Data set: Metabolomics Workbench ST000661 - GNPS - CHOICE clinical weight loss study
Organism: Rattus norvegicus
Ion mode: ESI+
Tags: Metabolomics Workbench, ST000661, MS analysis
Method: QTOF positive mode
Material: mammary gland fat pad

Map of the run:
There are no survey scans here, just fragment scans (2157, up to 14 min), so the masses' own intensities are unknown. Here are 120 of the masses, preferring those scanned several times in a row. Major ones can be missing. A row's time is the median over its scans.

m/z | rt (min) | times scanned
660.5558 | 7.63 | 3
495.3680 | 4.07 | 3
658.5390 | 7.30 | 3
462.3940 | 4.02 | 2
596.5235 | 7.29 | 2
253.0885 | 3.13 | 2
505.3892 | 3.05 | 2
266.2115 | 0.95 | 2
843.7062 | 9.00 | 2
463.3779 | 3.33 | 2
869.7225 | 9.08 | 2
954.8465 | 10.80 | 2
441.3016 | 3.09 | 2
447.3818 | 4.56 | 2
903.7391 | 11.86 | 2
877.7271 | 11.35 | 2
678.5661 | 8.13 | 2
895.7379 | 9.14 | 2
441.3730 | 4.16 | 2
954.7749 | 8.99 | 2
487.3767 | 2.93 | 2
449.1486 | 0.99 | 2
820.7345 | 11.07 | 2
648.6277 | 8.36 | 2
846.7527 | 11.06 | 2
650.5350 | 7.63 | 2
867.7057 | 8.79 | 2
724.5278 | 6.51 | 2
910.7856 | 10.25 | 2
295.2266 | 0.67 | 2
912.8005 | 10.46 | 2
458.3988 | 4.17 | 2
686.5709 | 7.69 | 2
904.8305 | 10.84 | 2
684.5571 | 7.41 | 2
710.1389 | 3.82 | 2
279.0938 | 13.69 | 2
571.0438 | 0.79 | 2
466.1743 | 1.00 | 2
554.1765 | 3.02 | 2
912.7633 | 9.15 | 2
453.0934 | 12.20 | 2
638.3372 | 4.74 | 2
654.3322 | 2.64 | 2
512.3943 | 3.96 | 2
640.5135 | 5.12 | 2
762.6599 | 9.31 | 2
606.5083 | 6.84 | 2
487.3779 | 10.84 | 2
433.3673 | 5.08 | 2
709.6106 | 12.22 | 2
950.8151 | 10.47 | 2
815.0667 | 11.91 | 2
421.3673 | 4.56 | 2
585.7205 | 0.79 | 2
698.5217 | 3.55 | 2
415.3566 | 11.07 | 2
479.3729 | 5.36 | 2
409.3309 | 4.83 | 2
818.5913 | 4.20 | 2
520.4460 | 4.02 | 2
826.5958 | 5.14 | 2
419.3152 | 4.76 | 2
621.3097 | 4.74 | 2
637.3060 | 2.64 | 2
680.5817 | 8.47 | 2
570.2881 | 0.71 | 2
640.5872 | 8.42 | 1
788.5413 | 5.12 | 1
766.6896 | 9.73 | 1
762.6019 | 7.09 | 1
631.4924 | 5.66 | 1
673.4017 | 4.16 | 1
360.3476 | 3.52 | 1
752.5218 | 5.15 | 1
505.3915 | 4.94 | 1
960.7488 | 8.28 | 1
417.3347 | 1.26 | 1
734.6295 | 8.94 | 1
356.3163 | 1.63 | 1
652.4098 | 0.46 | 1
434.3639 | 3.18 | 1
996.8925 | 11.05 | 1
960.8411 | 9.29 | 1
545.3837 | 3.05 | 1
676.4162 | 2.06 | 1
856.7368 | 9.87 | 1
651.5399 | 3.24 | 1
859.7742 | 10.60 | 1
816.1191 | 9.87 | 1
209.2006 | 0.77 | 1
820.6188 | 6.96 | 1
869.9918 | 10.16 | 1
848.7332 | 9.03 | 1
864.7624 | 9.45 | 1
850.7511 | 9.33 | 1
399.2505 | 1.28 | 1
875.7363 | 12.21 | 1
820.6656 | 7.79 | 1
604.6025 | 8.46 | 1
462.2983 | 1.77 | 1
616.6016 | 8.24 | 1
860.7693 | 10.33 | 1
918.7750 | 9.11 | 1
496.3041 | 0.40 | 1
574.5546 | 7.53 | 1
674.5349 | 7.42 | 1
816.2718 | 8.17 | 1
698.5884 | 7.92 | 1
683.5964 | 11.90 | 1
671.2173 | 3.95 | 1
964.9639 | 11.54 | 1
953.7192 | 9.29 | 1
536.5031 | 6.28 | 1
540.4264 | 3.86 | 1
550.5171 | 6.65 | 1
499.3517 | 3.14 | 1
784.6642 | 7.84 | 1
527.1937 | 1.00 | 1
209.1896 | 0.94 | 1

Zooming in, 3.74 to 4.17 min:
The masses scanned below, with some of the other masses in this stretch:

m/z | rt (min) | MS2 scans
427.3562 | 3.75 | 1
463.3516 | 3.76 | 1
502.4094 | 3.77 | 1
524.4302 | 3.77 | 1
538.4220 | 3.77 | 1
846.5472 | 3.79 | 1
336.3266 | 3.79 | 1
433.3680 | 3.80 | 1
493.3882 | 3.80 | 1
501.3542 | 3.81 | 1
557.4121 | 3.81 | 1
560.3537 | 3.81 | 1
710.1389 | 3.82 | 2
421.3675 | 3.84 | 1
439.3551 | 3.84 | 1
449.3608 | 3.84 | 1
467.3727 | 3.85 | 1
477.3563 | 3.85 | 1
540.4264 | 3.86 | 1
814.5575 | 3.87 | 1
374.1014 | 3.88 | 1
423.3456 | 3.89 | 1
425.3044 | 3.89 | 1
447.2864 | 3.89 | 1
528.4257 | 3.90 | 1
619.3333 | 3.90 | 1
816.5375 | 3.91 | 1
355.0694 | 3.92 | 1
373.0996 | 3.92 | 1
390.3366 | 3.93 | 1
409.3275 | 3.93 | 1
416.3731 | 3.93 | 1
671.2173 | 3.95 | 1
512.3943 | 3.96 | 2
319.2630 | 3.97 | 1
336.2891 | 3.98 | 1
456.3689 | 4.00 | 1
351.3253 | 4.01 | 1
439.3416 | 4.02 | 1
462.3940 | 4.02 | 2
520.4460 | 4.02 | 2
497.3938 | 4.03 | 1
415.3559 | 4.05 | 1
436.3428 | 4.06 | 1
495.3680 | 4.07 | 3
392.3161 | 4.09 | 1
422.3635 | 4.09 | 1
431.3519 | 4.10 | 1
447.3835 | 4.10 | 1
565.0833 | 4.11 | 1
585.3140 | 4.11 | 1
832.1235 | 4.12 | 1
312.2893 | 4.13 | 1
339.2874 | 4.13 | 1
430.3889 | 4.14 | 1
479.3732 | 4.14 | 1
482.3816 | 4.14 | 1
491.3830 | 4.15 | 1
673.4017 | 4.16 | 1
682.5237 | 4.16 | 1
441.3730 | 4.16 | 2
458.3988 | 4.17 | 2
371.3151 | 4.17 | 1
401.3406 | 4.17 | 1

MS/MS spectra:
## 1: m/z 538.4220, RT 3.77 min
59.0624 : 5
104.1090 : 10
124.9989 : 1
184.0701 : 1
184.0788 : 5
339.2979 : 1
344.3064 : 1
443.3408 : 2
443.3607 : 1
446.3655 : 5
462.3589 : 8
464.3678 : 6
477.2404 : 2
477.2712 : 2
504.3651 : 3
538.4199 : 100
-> Likely formula C28H60NO6P ([M+H]+, ion C28H61NO6P+).

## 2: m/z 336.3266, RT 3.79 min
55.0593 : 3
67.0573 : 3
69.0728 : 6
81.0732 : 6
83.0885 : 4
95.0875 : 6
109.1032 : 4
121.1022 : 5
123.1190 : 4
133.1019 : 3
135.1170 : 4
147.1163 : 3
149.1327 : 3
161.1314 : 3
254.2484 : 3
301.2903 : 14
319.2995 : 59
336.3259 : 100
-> The ion is C22H42NO+. This scan alone may not settle the call.
Fragment ions:
- 121.1022: C9H13+
- 133.1019: C10H13+
- 135.1170: C10H15+
- 147.1163: C11H15+
- 149.1327: C11H17+
- 254.2484: C16H32NO+ loss of C6H10
- 301.2903: C22H37+ loss of H2O + NH3
- 319.2995: C22H39O+ loss of NH3
- 336.3259: C22H42NO+ (precursor)

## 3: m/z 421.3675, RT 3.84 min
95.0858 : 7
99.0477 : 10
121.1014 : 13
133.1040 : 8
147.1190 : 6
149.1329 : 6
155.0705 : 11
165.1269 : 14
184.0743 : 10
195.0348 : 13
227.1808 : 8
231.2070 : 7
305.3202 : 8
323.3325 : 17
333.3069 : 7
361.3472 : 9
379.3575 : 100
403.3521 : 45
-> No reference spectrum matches. No confident formula. Losses from the precursor: C2H2O to 379.3575. Fragments with one fitting formula: 149.1329 C11H17+, 121.1014 C9H13+, 95.0858 C7H11+.

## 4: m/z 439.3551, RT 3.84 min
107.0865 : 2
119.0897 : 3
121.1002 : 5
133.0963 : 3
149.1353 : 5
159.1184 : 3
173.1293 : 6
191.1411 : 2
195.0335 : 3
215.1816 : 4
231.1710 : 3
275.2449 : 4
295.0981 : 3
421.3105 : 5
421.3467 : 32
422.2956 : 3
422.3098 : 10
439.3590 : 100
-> The ion is C30H47O2+.

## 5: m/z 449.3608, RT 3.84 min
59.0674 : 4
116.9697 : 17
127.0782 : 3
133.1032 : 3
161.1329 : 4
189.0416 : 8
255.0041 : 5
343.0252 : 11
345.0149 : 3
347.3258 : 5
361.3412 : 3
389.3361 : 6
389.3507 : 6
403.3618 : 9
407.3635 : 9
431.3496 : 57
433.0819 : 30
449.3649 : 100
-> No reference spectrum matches. No confident formula. Losses from the precursor: H2O to 431.3496. Fragments with one fitting formula: 161.1329 C12H17+.

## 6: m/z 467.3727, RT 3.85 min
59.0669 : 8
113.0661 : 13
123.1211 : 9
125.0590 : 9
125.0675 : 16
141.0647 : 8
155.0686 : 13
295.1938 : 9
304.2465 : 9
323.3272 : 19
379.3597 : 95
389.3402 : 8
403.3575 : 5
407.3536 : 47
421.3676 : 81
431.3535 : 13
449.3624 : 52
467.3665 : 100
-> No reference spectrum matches. Ranked ion formulas (unconfirmed): C28H51O5+ 0.96. The first would be C28H50O5 as [M+H]+. If C28H51O5+: assigned product ions: 449.3624 C28H49O4+, 431.3535 C28H47O3+, 421.3676 C27H49O3+, 407.3536 C26H47O3+, 403.3575 C27H47O2+, 389.3402 C26H45O2+, 379.3597 C25H47O2+, 125.0590 C7H9O2+. Losses from the precursor: H2O to 449.3624, 2 H2O to 431.3535, CH2O2 to 421.3676, C2H4O2 to 407.3536.

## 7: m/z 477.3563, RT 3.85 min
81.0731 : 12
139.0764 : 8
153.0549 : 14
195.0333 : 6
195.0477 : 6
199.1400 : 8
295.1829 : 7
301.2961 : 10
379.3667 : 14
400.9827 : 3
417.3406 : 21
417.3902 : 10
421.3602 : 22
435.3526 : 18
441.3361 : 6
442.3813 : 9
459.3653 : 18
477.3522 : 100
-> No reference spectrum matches. No confident formula. Losses from the precursor: 2 H2O to 441.3361. Fragments with one fitting formula: 139.0764 C8H11O2+.

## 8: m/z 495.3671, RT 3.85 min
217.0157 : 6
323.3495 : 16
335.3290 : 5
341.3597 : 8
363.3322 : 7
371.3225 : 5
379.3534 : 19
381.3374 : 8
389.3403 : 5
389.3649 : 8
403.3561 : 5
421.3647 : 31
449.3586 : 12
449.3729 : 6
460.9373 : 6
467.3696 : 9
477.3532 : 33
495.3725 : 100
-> The ion is C29H51O6+. This ion alone may not settle the call.

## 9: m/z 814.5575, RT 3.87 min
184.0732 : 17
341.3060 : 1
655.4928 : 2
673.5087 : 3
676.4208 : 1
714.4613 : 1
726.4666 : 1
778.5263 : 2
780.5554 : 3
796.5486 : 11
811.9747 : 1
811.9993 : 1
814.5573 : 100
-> Best ion formula, uncertain: C44H81NO10P+.
Fragment ions:
- 184.0732: C5H15NO4P+
- 341.3060: C21H41O3+
- 673.5087: C41H69O7+
- 676.4208: C34H63NO10P+
- 796.5486: C44H79NO9P+ loss of H2O
- 814.5573: C44H81NO10P+ (precursor)

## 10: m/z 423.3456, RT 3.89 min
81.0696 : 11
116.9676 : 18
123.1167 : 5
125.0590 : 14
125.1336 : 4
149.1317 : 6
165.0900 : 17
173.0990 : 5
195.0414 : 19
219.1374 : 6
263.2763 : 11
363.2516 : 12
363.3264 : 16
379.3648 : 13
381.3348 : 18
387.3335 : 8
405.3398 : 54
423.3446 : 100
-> Best ion formula, uncertain: C26H47O4+.

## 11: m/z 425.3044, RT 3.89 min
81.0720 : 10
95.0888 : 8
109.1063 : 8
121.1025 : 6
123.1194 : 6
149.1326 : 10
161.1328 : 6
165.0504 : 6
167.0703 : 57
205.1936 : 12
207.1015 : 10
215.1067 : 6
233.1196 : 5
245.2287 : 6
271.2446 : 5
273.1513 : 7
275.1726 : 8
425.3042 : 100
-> Likely formula C28H40O3 ([M+H]+, ion C28H41O3+). This scan alone may not settle the call.
Possible structures for C28H40O3 [M+H]+ (probability):
- CCCCCCCc1ccc(-c2ccc(C(=O)OC(C)(C)CCC(C)(C)O)cc2)cc1 0.25
- other 0.75
Fragment ions:
- 149.1326: C11H17+
- 161.1328: C12H17+
- 167.0703: C9H11O3+
- 207.1015: C12H15O3+
- 215.1067: C14H15O2+
- 425.3042: C28H41O3+ (precursor)

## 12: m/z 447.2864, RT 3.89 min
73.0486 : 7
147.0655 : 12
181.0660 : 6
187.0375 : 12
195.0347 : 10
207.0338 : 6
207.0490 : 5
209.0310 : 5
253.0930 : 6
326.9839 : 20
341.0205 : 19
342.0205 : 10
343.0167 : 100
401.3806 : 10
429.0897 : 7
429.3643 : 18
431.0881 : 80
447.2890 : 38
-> Comes out with scan 11, and the two masses fit one molecule, C28H40O3, as [M+H]+ there and [M+Na]+ here. That would make the ion C28H40NaO3+.

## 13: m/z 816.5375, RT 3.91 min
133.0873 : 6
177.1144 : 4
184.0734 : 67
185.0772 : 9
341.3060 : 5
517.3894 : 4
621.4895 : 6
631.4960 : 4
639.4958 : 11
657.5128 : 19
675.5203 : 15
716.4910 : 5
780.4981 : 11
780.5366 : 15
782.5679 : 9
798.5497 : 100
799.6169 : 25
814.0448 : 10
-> Best ion formula, uncertain: C43H79NO11P+.

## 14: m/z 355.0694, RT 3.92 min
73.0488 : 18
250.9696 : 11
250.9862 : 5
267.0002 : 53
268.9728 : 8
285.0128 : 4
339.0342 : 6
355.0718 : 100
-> Likely siloxane background ion.

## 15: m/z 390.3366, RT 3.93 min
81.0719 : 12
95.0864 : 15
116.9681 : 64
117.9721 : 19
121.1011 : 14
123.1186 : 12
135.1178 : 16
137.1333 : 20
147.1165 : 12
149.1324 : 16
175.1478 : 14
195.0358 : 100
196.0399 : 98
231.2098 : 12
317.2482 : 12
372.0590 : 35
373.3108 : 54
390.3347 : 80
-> Best ion formula, uncertain: C25H44NO2+.

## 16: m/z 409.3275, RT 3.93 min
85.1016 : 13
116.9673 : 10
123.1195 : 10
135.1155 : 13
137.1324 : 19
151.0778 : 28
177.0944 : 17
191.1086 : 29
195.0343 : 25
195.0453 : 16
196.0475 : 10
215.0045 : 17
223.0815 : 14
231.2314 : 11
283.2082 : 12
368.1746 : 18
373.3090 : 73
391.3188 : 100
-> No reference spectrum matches. Ranked ion formulas (unconfirmed): C20H45N2O6+ 0.16. Losses from the precursor: H2O to 391.3188, 2 H2O to 373.3090. Fragments with one fitting formula: 137.1324 C10H17+, 85.1016 C6H13+.

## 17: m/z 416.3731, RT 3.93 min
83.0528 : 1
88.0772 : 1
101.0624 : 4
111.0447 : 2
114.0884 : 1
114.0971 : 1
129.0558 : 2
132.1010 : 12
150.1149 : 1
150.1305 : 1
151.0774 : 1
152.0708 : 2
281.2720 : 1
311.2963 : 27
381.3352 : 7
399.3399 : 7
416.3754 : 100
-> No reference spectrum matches. No confident formula. Fragments with one fitting formula: 129.0558 C6H9O3+, 111.0447 C6H7O2+.

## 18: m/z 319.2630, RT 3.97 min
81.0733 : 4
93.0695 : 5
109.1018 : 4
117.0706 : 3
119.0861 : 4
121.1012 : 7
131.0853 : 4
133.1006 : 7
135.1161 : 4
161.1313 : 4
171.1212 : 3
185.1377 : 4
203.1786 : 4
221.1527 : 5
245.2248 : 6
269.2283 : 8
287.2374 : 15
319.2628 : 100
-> Likely formula C21H34O2 ([M+H]+, ion C21H35O2+).
Fragment ions:
- 93.0695: C7H9+
- 109.1018: C8H13+
- 117.0706: C9H9+
- 119.0861: C9H11+
- 121.1012: C9H13+
- 131.0853: C10H11+
- 133.1006: C10H13+
- 135.1161: C10H15+
- 203.1786: C15H23+
- 221.1527: C14H21O2+ loss of C7H14
- 269.2283: C20H29+
- 287.2374: C20H31O+ loss of CH4O
- 319.2628: C21H35O2+ (precursor)

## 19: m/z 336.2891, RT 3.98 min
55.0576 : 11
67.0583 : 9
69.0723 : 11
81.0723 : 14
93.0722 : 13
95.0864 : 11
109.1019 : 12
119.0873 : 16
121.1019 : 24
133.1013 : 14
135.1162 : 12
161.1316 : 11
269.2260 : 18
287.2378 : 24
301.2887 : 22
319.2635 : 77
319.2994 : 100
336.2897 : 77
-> Appears at about the same time as scan 18, and together they fit one molecule, C21H34O2, as [M+H]+ there and [M+NH4]+ here. That would make the ion C21H38NO2+.
Fragment ions:
- 95.0864: C7H11+
- 109.1019: C8H13+
- 121.1019: C9H13+
- 133.1013: C10H13+
- 135.1162: C10H15+
- 161.1316: C12H17+
- 269.2260: C20H29+
- 287.2378: C20H31O+
- 319.2635: C21H35O2+ loss of NH3
- 336.2897: C21H38NO2+ (precursor)

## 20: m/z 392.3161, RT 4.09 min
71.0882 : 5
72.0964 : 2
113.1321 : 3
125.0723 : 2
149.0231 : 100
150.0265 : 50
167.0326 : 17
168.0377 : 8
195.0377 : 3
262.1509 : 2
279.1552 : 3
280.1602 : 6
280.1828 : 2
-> Best ion formula, uncertain: C24H42NO3+. This spectrum alone may not be enough to confirm it.
Fragment ions:
- 149.0231: C8H5O3+

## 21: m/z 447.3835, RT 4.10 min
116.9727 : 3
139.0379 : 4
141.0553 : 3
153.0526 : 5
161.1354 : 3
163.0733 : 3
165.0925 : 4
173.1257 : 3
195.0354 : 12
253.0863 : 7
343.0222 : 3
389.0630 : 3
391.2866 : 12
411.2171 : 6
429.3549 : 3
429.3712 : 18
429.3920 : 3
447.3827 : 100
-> Likely formula C29H50O3 ([M+H]+, ion C29H51O3+).

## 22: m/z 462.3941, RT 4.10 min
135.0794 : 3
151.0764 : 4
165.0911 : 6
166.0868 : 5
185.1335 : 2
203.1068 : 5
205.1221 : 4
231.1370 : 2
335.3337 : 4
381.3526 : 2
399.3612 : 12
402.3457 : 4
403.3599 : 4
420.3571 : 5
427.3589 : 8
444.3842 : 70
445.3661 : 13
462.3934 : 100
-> The ion is C29H52NO3+.
Fragment ions:
- 151.0764: C9H11O2+
- 165.0911: C10H13O2+
- 166.0868: C9H12NO2+
- 203.1068: C13H15O2+
- 205.1221: C13H17O2+
- 399.3612: C28H47O+ loss of CH5NO2
- 403.3599: C27H47O2+ loss of C2H5NO
- 427.3589: C29H47O2+ loss of H2O + NH3
- 444.3842: C29H50NO2+ loss of H2O
- 445.3661: C29H49O3+ loss of NH3
- 462.3934: C29H52NO3+ (precursor)

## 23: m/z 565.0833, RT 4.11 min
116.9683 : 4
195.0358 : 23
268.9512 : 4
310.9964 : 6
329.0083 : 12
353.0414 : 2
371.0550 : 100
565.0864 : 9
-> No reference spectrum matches. Ranked ion formulas (unconfirmed): C27H22N2O8PS+ 0.09.

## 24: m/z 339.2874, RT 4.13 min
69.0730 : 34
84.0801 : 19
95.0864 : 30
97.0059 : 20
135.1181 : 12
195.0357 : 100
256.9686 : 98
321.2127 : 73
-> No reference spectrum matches. No confident formula. Fragments with one fitting formula: 95.0864 C7H11+, 84.0801 C5H10N+.

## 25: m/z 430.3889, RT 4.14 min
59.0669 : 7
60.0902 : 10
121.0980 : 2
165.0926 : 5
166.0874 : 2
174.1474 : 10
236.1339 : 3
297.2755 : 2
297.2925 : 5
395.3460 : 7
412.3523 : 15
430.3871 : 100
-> Best ion formula, uncertain: C25H52NO4+. This scan alone may not settle the call.

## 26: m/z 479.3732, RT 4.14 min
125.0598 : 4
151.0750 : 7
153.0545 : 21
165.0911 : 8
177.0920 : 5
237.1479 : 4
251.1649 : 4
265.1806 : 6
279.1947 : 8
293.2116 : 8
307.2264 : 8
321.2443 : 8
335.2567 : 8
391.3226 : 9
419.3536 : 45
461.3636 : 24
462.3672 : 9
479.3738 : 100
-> Likely formula C29H50O5 ([M+H]+, ion C29H51O5+).
Fragment ions:
- 125.0598: C7H9O2+
- 151.0750: C9H11O2+
- 153.0545: C8H9O3+
- 165.0911: C10H13O2+
- 177.0920: C11H13O2+
- 237.1479: C14H21O3+
- 251.1649: C15H23O3+
- 265.1806: C16H25O3+
- 279.1947: C17H27O3+
- 293.2116: C18H29O3+
- 307.2264: C19H31O3+
- 321.2443: C20H33O3+
- 335.2567: C21H35O3+
- 391.3226: C25H43O3+ loss of C4H8O2
- 419.3536: C27H47O3+ loss of C2H4O2
- 461.3636: C29H49O4+ loss of H2O
- 479.3738: C29H51O5+ (precursor)

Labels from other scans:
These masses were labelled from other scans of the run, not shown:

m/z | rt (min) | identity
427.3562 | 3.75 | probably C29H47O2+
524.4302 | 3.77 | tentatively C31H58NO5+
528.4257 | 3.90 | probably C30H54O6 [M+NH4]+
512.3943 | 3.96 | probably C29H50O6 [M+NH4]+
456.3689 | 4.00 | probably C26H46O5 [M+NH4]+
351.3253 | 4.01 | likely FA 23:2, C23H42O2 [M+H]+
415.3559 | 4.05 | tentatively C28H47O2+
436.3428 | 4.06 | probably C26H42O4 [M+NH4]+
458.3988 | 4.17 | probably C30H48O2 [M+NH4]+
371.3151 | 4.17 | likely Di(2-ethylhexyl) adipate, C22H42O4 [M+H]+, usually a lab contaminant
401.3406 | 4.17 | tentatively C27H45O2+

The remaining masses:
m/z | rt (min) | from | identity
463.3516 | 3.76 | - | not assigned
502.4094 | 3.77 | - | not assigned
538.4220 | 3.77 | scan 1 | probably C28H60NO6P [M+H]+
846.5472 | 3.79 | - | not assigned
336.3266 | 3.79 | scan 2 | probably C22H42NO+
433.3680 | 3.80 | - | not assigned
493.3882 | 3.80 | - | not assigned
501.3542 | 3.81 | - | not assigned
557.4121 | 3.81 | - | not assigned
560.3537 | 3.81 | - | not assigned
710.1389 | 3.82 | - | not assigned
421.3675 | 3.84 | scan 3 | not assigned
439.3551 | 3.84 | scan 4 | probably C30H47O2+
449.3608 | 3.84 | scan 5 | not assigned
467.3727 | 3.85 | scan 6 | not assigned
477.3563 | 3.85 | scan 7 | not assigned
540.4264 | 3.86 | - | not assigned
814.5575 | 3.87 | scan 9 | tentatively C44H81NO10P+
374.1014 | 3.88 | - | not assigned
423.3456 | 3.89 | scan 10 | tentatively C26H47O4+
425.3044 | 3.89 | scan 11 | probably C28H40O3 [M+H]+
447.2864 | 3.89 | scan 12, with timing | probably [M+Na]+ of the molecule that gives 425.3044 (C28H40O3)
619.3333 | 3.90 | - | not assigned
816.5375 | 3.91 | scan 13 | tentatively C43H79NO11P+
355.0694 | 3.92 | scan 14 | probably a siloxane background ion
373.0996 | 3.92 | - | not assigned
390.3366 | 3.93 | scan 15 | tentatively C25H44NO2+
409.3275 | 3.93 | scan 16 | not assigned
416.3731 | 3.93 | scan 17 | not assigned
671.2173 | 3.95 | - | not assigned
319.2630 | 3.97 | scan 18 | probably C21H34O2 [M+H]+
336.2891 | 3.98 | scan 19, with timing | probably [M+NH4]+ of the molecule that gives 319.2630 (C21H34O2)
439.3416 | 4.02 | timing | probably [M+H]+ of the molecule that gives 456.3689 (C26H46O5)
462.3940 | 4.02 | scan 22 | C29H52NO3+
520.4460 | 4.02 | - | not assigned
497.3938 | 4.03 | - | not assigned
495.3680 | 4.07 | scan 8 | probably C29H51O6+
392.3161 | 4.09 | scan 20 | tentatively C24H42NO3+
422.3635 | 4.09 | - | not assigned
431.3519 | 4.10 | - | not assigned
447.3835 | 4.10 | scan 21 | probably C29H50O3 [M+H]+
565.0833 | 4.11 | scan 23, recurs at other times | not assigned (perhaps background, or a peak's tail)
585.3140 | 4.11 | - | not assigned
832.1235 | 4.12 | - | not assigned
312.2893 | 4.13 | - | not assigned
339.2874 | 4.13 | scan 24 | not assigned
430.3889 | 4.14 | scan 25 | tentatively C25H52NO4+
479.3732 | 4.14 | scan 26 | probably C29H50O5 [M+H]+
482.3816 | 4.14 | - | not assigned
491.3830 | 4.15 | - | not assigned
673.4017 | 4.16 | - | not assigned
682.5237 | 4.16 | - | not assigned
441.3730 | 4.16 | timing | probably [M+H]+ of the molecule that gives 458.3988 (C30H48O2)

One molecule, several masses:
- At 3.89 min, 2 masses probably come from one molecule, C28H40O3: 425.3044 [M+H]+ and 447.2864 [M+Na]+.
- At 3.97 min, 2 masses probably come from one molecule, C21H34O2: 319.2630 [M+H]+ and 336.2891 [M+NH4]+.
- At 4.00 min, 2 masses probably come from one molecule, C26H46O5: 456.3689 [M+NH4]+ and 439.3416 [M+H]+.
- At 4.17 min, 2 masses probably come from one molecule, C30H48O2: 458.3988 [M+NH4]+ and 441.3730 [M+H]+.